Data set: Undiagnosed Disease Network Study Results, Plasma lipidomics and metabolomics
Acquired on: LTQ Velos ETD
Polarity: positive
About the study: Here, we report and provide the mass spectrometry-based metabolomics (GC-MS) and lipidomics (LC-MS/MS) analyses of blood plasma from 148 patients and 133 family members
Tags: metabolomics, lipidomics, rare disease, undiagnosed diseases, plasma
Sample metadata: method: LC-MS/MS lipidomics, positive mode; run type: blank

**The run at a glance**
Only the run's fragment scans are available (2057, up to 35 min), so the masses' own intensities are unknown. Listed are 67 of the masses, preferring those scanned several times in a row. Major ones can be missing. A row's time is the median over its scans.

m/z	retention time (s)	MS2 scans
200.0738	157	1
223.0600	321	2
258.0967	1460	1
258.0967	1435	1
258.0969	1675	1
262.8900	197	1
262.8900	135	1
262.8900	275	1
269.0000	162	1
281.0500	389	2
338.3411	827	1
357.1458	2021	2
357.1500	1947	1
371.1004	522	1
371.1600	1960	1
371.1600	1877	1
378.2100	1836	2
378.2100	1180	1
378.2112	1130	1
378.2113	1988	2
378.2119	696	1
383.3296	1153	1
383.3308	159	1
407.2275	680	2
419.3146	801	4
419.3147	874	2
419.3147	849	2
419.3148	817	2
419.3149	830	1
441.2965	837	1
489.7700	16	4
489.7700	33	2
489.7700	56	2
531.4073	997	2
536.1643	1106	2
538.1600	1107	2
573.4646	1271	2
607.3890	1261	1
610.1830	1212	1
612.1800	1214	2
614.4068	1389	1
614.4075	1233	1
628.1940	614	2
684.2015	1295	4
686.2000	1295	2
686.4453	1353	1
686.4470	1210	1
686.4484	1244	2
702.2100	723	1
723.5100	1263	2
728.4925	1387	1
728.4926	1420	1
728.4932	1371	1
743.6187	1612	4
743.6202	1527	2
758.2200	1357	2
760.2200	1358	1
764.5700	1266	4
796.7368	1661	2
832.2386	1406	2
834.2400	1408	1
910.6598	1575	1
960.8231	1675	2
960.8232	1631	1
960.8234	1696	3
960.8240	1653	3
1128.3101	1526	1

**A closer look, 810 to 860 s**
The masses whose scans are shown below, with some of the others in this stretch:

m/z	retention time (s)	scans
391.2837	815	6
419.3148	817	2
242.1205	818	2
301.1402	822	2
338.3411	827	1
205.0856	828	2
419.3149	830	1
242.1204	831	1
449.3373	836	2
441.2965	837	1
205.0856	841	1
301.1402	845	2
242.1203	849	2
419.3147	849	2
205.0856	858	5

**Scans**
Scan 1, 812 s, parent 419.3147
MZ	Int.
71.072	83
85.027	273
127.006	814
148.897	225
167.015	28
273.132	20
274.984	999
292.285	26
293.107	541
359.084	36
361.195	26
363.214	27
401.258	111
Tentative composition C26H43O4+. This scan alone may not settle the call. Much of the strong signal is not assigned to this ion.

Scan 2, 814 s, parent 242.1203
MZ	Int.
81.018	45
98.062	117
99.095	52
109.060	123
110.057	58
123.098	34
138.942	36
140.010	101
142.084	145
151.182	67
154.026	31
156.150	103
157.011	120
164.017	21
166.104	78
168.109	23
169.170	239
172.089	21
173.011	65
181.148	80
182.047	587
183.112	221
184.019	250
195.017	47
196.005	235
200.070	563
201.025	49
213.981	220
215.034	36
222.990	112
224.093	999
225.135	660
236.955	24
Tentative composition C12H20NO2S+. This scan alone may not settle the call. Much of the strong signal is not assigned to this ion.

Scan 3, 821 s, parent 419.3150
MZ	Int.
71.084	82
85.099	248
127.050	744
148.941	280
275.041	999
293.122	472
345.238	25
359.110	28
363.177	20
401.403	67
Tentative composition C26H43O4+. This scan alone may not settle the call. Much of the strong signal is not assigned to this ion.

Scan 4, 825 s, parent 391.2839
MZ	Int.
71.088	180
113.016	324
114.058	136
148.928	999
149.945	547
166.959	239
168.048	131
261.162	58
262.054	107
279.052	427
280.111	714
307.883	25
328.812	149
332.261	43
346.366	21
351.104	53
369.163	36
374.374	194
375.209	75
Tentative composition C24H39O4+. This scan alone may not settle the call. Much of the strong signal is not assigned to this ion.

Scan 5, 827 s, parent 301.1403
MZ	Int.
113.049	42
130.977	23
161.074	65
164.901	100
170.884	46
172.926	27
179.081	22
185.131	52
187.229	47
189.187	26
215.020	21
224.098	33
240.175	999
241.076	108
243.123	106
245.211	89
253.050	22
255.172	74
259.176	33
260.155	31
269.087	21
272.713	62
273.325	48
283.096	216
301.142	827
Composition C16H22NaO4+; not identified further. Another ion of the same compound would help confirm this.

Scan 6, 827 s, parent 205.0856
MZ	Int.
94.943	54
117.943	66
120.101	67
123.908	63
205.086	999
Tentative composition C12H13O3+. This scan alone may not settle the call.

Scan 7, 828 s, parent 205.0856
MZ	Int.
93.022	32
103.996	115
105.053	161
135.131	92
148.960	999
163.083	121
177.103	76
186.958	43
Tentative composition C12H13O3+. This scan alone may not settle the call. Much of the strong signal is not assigned to this ion.

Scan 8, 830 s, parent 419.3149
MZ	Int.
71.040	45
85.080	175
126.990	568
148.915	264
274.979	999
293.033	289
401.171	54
Tentative composition C26H43O4+. This scan alone may not settle the call. Much of the strong signal is not assigned to this ion.

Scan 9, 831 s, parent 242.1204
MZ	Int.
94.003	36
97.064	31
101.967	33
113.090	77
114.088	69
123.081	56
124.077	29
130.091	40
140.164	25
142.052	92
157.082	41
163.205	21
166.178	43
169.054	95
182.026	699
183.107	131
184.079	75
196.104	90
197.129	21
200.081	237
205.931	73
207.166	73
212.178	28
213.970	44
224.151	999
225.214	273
Tentative composition C12H20NO2S+. This scan alone may not settle the call. Much of the strong signal is not assigned to this ion.

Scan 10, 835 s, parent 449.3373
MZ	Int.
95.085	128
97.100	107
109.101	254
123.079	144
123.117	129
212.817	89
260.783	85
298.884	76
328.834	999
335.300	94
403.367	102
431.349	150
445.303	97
Tentative composition C26H45N2O4+. This scan alone may not settle the call.

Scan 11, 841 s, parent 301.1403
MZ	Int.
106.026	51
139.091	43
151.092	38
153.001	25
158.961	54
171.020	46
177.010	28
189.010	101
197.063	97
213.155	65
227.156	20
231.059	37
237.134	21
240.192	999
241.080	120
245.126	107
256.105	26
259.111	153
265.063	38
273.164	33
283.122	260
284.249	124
Tentative composition C16H22NaO4+. This scan alone may not settle the call.

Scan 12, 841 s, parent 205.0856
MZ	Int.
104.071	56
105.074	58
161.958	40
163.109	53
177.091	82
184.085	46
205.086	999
Tentative composition C12H13O3+.

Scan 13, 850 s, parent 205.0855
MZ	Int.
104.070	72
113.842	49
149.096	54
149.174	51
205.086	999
Tentative composition C12H13O3+. This scan alone may not settle the call.

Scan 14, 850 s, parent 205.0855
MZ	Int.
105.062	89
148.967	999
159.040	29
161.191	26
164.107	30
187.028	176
Tentative composition C12H13O3+. This scan alone may not settle the call. Much of the strong signal is not assigned to this ion.

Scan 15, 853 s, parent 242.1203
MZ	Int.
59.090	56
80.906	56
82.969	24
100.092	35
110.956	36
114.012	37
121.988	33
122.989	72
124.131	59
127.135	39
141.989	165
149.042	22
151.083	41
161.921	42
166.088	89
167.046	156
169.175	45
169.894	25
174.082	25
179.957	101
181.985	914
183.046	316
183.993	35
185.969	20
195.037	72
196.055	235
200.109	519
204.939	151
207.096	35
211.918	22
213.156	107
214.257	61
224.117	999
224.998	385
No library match. No formula scored well. Neutral losses: C2H2O to 200.109, C3H9N to 183.046.

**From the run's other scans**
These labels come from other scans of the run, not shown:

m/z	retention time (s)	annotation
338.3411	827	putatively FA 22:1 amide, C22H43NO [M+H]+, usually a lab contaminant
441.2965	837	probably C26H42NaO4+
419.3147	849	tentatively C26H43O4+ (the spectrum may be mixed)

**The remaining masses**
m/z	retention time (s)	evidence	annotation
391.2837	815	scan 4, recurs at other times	tentatively C24H39O4+ (the spectrum may be mixed) (perhaps background, or a peak's tail)
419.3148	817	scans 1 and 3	tentatively C26H43O4+ (the spectrum may be mixed)
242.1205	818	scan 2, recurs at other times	tentatively C12H20NO2S+ (the spectrum may be mixed) (perhaps background, or a peak's tail)
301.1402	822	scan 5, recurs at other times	probably C16H22NaO4+ (perhaps background, or a peak's tail)
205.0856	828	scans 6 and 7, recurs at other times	tentatively C12H13O3+ (perhaps background, or a peak's tail)
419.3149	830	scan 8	tentatively C26H43O4+ (the spectrum may be mixed)
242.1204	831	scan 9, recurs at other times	tentatively C12H20NO2S+ (the spectrum may be mixed) (perhaps background, or a peak's tail)
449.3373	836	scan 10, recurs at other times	tentatively C26H45N2O4+ (perhaps background, or a peak's tail)
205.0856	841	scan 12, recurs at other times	tentatively C12H13O3+ (perhaps background, or a peak's tail)
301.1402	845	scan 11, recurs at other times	tentatively C16H22NaO4+ (perhaps background, or a peak's tail)
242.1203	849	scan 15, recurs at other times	unknown (perhaps background, or a peak's tail)
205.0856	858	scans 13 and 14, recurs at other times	tentatively C12H13O3+ (perhaps background, or a peak's tail)